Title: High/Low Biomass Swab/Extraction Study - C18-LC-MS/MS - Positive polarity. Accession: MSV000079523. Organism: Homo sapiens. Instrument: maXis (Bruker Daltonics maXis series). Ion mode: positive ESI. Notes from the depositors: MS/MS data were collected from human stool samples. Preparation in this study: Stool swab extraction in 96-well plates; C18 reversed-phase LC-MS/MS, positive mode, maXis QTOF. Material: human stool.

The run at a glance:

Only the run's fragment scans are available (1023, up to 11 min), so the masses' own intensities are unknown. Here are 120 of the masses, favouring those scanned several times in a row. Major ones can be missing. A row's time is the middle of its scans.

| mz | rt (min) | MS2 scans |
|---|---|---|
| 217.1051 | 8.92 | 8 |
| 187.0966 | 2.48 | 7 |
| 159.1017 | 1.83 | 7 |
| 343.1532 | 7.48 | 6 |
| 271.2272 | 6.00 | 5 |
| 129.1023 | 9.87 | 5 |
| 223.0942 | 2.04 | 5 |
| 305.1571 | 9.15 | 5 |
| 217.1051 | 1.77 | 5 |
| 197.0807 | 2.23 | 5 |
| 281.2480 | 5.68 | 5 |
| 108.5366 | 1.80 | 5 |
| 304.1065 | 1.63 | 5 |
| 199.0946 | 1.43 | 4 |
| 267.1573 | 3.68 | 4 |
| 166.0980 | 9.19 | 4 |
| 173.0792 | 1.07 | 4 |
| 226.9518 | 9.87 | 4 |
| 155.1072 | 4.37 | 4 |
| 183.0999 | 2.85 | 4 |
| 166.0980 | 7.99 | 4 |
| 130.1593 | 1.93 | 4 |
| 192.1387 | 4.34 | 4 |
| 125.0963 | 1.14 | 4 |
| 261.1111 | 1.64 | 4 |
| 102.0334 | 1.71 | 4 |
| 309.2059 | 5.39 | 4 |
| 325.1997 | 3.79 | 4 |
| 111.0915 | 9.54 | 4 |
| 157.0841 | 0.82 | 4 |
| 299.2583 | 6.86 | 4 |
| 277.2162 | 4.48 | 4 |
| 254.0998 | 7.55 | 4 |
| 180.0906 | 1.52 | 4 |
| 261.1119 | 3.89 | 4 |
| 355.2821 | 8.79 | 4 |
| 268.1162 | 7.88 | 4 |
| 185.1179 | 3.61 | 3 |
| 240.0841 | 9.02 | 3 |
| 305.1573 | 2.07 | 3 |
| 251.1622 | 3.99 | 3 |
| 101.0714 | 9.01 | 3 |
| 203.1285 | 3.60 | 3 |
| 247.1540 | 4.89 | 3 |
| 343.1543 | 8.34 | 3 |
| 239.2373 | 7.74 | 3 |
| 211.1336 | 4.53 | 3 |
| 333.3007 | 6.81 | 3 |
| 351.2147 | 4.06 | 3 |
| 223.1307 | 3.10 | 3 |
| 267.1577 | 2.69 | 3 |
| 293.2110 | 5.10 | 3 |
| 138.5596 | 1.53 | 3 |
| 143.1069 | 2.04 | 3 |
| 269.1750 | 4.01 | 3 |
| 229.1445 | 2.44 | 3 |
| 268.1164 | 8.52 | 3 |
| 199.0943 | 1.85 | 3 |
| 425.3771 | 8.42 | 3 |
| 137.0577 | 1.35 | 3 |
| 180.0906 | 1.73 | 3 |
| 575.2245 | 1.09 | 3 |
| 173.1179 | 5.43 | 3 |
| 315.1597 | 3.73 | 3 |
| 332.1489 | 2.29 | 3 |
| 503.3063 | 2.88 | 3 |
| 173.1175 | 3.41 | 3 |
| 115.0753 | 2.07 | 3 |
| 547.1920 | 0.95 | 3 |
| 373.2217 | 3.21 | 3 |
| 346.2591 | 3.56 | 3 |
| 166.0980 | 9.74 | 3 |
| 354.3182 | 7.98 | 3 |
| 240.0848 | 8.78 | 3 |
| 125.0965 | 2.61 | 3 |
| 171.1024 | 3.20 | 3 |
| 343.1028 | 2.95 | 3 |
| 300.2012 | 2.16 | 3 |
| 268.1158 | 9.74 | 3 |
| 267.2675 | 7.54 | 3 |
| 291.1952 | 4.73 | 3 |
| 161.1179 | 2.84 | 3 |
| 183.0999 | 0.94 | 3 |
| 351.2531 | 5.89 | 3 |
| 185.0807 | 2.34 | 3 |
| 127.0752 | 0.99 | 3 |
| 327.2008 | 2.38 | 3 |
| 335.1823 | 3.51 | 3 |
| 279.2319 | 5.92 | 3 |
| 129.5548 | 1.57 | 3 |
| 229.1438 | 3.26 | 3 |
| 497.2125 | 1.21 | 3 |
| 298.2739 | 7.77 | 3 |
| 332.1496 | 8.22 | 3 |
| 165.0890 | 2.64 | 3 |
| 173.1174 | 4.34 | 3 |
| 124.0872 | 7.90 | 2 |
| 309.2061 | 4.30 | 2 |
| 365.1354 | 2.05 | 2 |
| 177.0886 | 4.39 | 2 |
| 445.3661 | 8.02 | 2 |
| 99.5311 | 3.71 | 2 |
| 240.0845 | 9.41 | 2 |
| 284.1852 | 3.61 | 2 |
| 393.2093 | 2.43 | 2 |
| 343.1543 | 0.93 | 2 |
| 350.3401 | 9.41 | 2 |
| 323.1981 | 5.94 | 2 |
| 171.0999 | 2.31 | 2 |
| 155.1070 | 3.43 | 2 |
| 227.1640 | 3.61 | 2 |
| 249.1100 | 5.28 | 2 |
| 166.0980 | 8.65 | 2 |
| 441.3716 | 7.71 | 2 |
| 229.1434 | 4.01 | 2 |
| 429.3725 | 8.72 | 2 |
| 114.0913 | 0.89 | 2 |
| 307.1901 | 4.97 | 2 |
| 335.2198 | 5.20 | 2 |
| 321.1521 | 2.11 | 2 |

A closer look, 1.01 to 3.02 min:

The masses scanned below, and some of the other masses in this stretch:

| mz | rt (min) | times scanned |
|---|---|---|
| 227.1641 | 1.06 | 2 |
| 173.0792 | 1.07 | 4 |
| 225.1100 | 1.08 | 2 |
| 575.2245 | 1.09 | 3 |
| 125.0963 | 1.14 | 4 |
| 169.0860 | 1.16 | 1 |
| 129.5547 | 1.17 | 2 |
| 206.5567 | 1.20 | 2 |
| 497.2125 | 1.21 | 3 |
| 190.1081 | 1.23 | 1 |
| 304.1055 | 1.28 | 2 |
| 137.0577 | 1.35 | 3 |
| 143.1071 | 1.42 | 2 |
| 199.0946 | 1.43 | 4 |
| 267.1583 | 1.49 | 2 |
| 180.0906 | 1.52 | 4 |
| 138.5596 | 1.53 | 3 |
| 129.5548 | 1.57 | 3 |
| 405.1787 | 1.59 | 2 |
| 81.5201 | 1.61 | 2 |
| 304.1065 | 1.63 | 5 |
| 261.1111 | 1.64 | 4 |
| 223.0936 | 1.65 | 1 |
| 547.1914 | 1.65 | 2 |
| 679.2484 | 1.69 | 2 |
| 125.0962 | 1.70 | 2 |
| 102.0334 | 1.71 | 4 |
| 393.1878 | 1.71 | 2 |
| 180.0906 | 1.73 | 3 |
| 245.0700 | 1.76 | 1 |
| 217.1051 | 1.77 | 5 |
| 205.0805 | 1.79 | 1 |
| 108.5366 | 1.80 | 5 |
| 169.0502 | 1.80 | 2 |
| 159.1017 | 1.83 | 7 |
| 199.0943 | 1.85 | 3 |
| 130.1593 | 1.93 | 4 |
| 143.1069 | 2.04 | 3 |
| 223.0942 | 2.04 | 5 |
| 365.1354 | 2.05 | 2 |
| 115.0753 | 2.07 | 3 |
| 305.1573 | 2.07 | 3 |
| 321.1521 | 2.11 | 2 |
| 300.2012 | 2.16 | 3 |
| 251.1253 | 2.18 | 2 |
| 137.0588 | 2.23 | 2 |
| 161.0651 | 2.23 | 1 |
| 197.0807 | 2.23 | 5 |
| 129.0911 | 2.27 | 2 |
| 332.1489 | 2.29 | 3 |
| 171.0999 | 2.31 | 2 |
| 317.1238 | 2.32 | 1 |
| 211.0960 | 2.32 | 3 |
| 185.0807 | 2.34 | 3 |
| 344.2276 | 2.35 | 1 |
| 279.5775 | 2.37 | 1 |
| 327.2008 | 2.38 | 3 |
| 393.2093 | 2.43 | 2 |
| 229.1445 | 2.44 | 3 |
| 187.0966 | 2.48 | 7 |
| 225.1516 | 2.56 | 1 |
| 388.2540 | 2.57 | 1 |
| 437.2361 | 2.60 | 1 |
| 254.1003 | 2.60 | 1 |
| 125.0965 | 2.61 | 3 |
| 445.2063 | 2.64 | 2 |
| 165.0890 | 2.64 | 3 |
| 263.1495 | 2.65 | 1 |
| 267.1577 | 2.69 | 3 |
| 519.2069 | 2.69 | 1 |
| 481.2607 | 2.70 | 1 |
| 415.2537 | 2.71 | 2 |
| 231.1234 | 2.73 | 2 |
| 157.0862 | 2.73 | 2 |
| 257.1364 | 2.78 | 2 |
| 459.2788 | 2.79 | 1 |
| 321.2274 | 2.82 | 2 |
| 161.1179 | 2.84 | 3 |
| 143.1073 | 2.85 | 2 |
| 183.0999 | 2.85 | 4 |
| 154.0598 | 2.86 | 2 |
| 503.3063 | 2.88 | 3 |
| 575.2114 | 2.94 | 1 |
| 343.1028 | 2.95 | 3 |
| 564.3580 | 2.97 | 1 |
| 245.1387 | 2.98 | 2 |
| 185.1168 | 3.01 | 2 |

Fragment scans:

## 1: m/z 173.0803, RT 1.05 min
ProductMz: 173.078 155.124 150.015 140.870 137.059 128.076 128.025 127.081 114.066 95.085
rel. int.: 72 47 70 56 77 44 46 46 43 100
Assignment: Neutral losses: 2 H2O to 137.059.

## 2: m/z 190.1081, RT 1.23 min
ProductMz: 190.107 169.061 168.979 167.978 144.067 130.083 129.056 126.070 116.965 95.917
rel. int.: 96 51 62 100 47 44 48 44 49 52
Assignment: Ion formula probably C8H16NO4+. Some main peaks are unassigned, so the spectrum may be mixed.

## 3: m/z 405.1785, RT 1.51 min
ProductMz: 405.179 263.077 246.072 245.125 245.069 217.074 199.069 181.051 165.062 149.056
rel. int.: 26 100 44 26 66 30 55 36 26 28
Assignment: Formula candidates: C19H25N4O6+, score 0.10.

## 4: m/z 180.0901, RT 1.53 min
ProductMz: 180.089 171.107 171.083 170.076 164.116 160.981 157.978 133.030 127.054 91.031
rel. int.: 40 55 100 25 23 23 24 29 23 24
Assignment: No annotation.

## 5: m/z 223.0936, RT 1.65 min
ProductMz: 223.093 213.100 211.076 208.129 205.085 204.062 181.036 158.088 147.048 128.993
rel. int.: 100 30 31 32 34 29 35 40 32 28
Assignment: Ion formula probably C10H16NaO4+. This ion alone may not settle the call. Some main peaks are unassigned, so the spectrum may be mixed.

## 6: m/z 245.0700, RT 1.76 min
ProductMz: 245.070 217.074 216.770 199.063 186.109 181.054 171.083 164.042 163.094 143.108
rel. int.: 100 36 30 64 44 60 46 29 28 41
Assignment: Neutral losses: CO to 217.074, CH2O2 to 199.063, CH2O2 + H2O to 181.054.

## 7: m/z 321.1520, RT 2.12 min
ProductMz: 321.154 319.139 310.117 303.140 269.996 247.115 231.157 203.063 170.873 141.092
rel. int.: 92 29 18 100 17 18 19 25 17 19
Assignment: Neutral losses: H2O to 303.140. Low-mass fragments fit 141.092 C8H13O2+.

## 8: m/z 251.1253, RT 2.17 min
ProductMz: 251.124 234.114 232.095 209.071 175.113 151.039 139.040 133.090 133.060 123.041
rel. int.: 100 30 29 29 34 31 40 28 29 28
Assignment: Ion formula probably C12H20NaO4+. This ion alone may not settle the call. Some main peaks are unassigned, so the spectrum may be mixed.

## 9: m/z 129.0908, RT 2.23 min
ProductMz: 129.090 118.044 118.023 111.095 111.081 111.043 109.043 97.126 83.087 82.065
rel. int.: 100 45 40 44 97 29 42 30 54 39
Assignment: Neutral losses: H2O to 111.081. Low-mass fragments fit 83.087 C6H11+.

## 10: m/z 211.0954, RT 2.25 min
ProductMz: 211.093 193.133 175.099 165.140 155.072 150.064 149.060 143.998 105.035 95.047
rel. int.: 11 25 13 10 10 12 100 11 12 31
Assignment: The ion is C11H15O4+. A better scan would help confirm this.

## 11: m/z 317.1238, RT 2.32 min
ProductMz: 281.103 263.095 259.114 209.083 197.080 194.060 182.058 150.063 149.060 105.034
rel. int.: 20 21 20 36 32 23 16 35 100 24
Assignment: The ion is C14H21O8+. A better scan would help confirm this.

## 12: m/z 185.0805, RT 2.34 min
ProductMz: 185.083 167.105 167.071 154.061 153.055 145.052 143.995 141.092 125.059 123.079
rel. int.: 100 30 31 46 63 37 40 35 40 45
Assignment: Neutral losses: CH4O to 153.055, C2H4O2 to 125.059. Low-mass fragments fit 141.092 C8H13O2+.

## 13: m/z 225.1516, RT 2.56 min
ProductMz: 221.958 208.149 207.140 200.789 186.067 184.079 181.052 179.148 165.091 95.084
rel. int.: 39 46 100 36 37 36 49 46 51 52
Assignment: Neutral losses: H2O to 207.140.

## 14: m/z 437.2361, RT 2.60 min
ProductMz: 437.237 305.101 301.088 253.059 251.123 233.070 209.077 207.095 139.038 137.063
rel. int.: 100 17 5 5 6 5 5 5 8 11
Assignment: Ion formula probably C18H38NaO10+. This ion alone may not settle the call.

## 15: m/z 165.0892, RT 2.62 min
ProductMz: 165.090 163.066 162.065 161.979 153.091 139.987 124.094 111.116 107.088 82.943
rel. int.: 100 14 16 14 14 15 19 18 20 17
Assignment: The ion is C8H14NaO2+. This ion alone may not settle the call. Some main peaks are unassigned, so the spectrum may be mixed.

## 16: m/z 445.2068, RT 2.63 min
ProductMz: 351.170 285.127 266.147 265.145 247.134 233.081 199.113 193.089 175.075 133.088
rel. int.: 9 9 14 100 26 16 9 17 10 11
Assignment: Tentatively dihydrophaseic acid 4-O-glucoside, CC(C=CC1(O)C2(C)COC1(C)CC(OC1OC(CO)C(O)C(O)C1O)C2)=CC(=O)O or a related isomer (C21H32O10, [M+H]+). Estimated probability 0.58.
Fragment ions:
  175.075 = C11H11O2+
  199.113 = C14H15O+
  233.081 = C13H13O4+
  247.134 = C15H19O3+
  265.145 = C15H21O4+

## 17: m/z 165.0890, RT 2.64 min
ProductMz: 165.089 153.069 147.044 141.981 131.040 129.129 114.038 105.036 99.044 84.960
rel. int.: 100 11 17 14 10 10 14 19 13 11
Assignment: The ion is C8H14NaO2+. This ion alone may not settle the call.

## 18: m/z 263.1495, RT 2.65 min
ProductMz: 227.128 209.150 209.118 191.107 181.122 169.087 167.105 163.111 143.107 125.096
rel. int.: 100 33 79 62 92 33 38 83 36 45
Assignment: The ion is C12H23O6+.

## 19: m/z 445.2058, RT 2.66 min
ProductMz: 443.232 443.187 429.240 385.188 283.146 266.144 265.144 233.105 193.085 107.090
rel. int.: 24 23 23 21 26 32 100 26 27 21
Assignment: The ion is C21H33O10+. A better scan would help confirm this. Some main peaks are unassigned, so the spectrum may be mixed.

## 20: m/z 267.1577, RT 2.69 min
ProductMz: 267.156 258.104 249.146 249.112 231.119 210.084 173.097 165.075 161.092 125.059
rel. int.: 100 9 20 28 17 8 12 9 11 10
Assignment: Neutral losses: H2O to 249.146.

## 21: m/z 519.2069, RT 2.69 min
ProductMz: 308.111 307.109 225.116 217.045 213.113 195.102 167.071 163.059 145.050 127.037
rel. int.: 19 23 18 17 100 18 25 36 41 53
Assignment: Neutral losses: C12H20O10 to 195.102.

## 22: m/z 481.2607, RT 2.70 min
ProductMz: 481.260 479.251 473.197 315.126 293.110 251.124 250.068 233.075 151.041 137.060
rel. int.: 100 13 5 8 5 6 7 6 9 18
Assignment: Ion formula probably C20H42NaO11+. This ion alone may not settle the call.

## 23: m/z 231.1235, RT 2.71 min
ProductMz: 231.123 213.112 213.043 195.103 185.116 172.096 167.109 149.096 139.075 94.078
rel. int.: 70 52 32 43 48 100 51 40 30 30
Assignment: Ion formula probably C11H19O5+.

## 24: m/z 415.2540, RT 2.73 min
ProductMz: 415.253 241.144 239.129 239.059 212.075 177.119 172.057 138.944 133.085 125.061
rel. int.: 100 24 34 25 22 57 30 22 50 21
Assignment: Ion formula probably C18H39O10+. A better scan would help confirm this. Some main peaks are unassigned, so the spectrum may be mixed.

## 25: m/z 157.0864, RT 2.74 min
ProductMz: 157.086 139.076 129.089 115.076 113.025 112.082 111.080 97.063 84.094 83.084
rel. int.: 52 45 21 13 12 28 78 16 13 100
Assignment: Likely formula C8H12O3 ([M+H]+, ion C8H13O3+). A better scan would help confirm this. Estimated probability 0.83.
Candidates for C8H12O3 [M+H]+, with the chance of each:
  3,3,5-trimethyloxane-2,6-dione, CC1CC(C)(C)C(=O)OC1=O: 0.10
  none of these: 0.90
Fragment ions:
  83.084 = C6H11+ loss of C2H2O3
  111.080 = C7H11O+ loss of CH2O2
  115.076 = C6H11O2+ loss of C2H2O
  139.076 = C8H11O2+ loss of H2O
  157.086 = C8H13O3+ (precursor)

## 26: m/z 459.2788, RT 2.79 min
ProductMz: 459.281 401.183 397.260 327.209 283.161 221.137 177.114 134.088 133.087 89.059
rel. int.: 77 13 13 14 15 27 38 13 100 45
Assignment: Likely decaethylene glycol, OCCOCCOCCOCCOCCOCCOCCOCCOCCOCCO (C20H42O11, [M+H]+). Estimated probability 0.83.
Candidates for C20H42O11 [M+H]+, with the chance of each:
  decaethylene glycol, OCCOCCOCCOCCOCCOCCOCCOCCOCCOCCO: 0.83
  none of these: 0.17
Fragment ions:
  89.059 = C4H9O2+
  133.087 = C6H13O3+
  177.114 = C8H17O4+
  221.137 = C10H21O5+
  459.281 = C20H43O11+ (precursor)

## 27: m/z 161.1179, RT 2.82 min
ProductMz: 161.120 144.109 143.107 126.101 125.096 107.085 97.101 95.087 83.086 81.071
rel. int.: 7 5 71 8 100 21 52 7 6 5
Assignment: The ion is C8H17O3+. A better scan would help confirm this. Estimated probability 0.97.
Fragment ions:
  81.071 = C6H9+
  83.086 = C6H11+ loss of C2H6O3
  97.101 = C7H13+ loss of CH2O2 + H2O
  107.085 = C8H11+ loss of 3 H2O
  125.096 = C8H13O+ loss of 2 H2O
  143.107 = C8H15O2+ loss of H2O

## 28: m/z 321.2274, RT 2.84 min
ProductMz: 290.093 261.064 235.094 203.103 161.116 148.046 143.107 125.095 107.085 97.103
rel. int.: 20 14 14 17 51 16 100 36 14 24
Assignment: The ion is C16H33O6+. A better scan would help confirm this. Some main peaks are unassigned, so the spectrum may be mixed.

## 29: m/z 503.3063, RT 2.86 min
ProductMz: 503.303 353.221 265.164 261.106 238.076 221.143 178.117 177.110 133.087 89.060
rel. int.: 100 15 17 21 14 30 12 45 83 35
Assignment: Likely undecaethylene glycol, OCCOCCOCCOCCOCCOCCOCCOCCOCCOCCOCCO (C22H46O12, [M+H]+).

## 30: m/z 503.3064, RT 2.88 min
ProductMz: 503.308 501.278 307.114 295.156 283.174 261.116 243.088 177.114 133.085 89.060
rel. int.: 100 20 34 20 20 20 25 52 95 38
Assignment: Likely undecaethylene glycol, OCCOCCOCCOCCOCCOCCOCCOCCOCCOCCOCCO (C22H46O12, [M+H]+).

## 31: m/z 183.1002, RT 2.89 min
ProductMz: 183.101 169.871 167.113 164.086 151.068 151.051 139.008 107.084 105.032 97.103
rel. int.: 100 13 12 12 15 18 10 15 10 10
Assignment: The ion is C8H16NaO3+. This ion alone may not settle the call.

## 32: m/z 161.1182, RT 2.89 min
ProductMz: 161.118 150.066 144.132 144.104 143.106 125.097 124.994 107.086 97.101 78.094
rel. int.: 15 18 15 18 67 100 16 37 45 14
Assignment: Likely formula C8H16O3 ([M+H]+, ion C8H17O3+). Estimated probability 0.79.
Candidates for C8H16O3 [M+H]+, with the chance of each:
  3,6-dihydroxyoctanal, CCC(O)CCC(O)CC=O: 0.11
  3-Hydroxyoctanoic acid, CCCCCC(O)CC(=O)O: 0.05
  2-(2-hydroxypropan-2-yl)oxan-2-ol, CC(C)(O)C1(O)CCCCO1: 0.04
  none of these: 0.80
Fragment ions:
  97.101 = C7H13+ loss of CH2O2 + H2O
  107.086 = C8H11+ loss of 3 H2O
  125.097 = C8H13O+ loss of 2 H2O
  143.106 = C8H15O2+ loss of H2O
  161.118 = C8H17O3+ (precursor)

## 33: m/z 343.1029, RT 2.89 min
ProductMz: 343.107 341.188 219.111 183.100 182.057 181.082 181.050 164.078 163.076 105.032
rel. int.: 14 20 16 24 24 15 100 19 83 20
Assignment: Likely formula C15H20O10 ([M+H-H2O]+, ion C15H19O9+). A better scan would help confirm this. Estimated probability 0.85.
Candidates for C15H20O10 [M+H-H2O]+, with the chance of each:
  COc1cc(C(=O)OCC2OC(O)C(O)C(O)C2O)cc(OC)c1O: 0.42
  Benzoic acid + 1O, 2MeO, O-Hex, COc1cc(C(=O)OC2OC(CO)C(O)C(O)C2O)cc(OC)c1O: 0.08
  COc1cc(C(=O)OC2C(O)OC(CO)C(O)C2O)cc(OC)c1O: 0.04
  COc1cc(C(=O)OCC(O)C(O)C(O)C(O)C=O)cc(OC)c1O (in silico): 0.03
  none of these: 0.43
Fragment ions:
  163.076 = C10H11O2+
  181.050 = C9H9O4+
  183.100 = C10H15O3+

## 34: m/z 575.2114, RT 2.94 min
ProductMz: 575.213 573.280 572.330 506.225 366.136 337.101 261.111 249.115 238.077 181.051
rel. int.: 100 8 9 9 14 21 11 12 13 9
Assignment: Ion formula probably C27H36NaO12+. This spectrum alone may not be enough to confirm it.

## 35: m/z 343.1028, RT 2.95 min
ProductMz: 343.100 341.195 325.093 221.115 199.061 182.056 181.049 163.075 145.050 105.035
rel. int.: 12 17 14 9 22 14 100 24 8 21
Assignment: Ion formula probably C15H19O9+. Estimated probability 0.78.
Fragment ions:
  105.035 = C7H5O+
  145.050 = C6H9O4+
  163.075 = C10H11O2+
  181.049 = C9H9O4+
  199.061 = C9H11O5+
  325.093 = C15H17O8+ loss of H2O
  343.100 = C15H19O9+ (precursor)

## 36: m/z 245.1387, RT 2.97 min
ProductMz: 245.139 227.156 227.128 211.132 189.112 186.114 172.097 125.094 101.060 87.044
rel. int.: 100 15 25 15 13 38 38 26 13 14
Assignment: Ion formula probably C12H21O5+. A better scan would help confirm this.

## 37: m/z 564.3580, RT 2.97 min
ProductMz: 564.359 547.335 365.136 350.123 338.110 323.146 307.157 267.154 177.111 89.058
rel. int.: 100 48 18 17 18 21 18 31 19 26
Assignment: Ion formula probably C24H54NO13+. A better scan would help confirm this.

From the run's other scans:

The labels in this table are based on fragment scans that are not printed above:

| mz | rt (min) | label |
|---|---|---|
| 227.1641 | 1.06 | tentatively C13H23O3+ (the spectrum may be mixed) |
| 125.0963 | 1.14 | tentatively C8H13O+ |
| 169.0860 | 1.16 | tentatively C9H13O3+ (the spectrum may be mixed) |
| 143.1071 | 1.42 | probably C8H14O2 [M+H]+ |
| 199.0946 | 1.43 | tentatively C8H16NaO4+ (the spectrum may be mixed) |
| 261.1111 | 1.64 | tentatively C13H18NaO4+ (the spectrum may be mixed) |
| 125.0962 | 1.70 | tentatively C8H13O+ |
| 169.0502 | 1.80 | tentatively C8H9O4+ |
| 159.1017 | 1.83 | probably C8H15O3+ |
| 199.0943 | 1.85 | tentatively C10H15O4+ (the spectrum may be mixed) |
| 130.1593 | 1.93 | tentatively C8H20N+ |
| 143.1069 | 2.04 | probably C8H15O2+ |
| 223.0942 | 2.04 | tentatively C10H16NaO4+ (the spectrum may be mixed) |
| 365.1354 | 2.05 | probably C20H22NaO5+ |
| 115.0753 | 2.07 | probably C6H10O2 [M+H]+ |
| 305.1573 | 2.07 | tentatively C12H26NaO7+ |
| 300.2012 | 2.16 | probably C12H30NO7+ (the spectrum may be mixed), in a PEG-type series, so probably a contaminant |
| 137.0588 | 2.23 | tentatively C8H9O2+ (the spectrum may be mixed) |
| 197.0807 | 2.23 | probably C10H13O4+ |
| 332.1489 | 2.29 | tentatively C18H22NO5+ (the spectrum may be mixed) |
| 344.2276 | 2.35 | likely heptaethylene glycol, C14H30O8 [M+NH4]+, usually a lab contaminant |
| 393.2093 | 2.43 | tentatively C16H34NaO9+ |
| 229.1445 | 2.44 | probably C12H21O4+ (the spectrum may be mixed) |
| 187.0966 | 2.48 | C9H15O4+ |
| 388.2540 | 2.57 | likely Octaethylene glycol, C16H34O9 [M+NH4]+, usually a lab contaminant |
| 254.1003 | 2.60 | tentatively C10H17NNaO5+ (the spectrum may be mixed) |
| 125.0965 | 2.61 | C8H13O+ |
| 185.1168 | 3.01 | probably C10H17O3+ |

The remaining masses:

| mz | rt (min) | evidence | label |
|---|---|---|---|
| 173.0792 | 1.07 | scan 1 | unknown |
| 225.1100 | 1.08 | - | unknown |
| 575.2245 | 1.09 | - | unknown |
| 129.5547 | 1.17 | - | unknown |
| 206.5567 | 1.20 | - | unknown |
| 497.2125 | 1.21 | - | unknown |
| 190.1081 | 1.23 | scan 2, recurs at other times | tentatively C8H16NO4+ (the spectrum may be mixed) (perhaps background, or a peak's tail) |
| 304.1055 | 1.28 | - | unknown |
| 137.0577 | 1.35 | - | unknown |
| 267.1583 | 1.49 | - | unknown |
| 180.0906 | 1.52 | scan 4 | unknown |
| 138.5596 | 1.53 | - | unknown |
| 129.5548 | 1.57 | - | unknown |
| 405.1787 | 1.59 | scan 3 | unknown |
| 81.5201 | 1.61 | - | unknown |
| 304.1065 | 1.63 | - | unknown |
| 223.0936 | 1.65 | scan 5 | tentatively C10H16NaO4+ (the spectrum may be mixed) |
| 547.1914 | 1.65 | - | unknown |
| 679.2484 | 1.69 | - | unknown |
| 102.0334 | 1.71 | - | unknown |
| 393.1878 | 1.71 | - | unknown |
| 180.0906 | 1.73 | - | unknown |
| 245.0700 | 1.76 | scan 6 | unknown |
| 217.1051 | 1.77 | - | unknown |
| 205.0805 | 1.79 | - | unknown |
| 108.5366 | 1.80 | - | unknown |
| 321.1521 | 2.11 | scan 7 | unknown |
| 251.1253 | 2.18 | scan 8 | tentatively C12H20NaO4+ (the spectrum may be mixed) |
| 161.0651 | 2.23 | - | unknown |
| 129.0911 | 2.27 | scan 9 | unknown |
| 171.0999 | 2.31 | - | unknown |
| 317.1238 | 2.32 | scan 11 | probably C14H21O8+ |
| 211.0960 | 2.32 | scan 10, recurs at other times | probably C11H15O4+ (perhaps background, or a peak's tail) |
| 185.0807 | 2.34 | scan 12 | unknown |
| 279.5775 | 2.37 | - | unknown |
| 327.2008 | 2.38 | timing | probably [M+H]+ of the molecule that gives 344.2276 (likely heptaethylene glycol), usually a lab contaminant |
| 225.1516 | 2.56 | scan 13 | unknown |
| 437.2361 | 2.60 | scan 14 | tentatively C18H38NaO10+ |
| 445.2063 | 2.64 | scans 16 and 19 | tentatively dihydrophaseic acid 4-O-glucoside or an isomer, C21H32O10 [M+H]+ |
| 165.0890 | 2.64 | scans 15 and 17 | probably C8H14NaO2+ (the spectrum may be mixed) |
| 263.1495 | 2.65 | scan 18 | probably C12H23O6+ |
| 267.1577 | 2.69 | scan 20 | unknown |
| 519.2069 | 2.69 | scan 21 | unknown |
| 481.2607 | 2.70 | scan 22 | tentatively C20H42NaO11+ |
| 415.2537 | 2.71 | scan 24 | tentatively C18H39O10+ (the spectrum may be mixed), in a PEG-type series, so probably a contaminant |
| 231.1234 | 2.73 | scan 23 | tentatively C11H19O5+ |
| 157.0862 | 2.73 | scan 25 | probably C8H12O3 [M+H]+ |
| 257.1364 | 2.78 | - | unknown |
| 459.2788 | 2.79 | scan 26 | likely decaethylene glycol, C20H42O11 [M+H]+, usually a lab contaminant |
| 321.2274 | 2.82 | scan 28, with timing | probably [2M+H]+ of the molecule that gives 161.1179 (C8H16O3) |
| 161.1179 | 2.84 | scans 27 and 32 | probably C8H16O3 [M+H]+ |
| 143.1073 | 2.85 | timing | probably [M+H-H2O]+ of the molecule that gives 161.1179 (C8H16O3) |
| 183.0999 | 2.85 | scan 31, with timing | probably [M+Na]+ of the molecule that gives 161.1179 (C8H16O3) |
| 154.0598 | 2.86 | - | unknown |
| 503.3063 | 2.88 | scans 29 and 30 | likely undecaethylene glycol, C22H46O12 [M+H]+, usually a lab contaminant |
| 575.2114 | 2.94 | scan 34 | tentatively C27H36NaO12+ |
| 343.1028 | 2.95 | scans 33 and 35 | probably C15H20O10 [M+H-H2O]+ |
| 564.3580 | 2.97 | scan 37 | tentatively C24H54NO13+ |
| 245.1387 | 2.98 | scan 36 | tentatively C12H21O5+ |

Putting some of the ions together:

- At 2.35 min, 2 masses probably come from one molecule, likely heptaethylene glycol (C14H30O8), usually a lab contaminant: 344.2276 [M+NH4]+ and 327.2008 [M+H]+.
- At 2.84 min, 4 masses probably come from one molecule, C8H16O3: 161.1179 [M+H]+, 183.0999 [M+Na]+, 143.1073 [M+H-H2O]+ and 321.2274 [2M+H]+.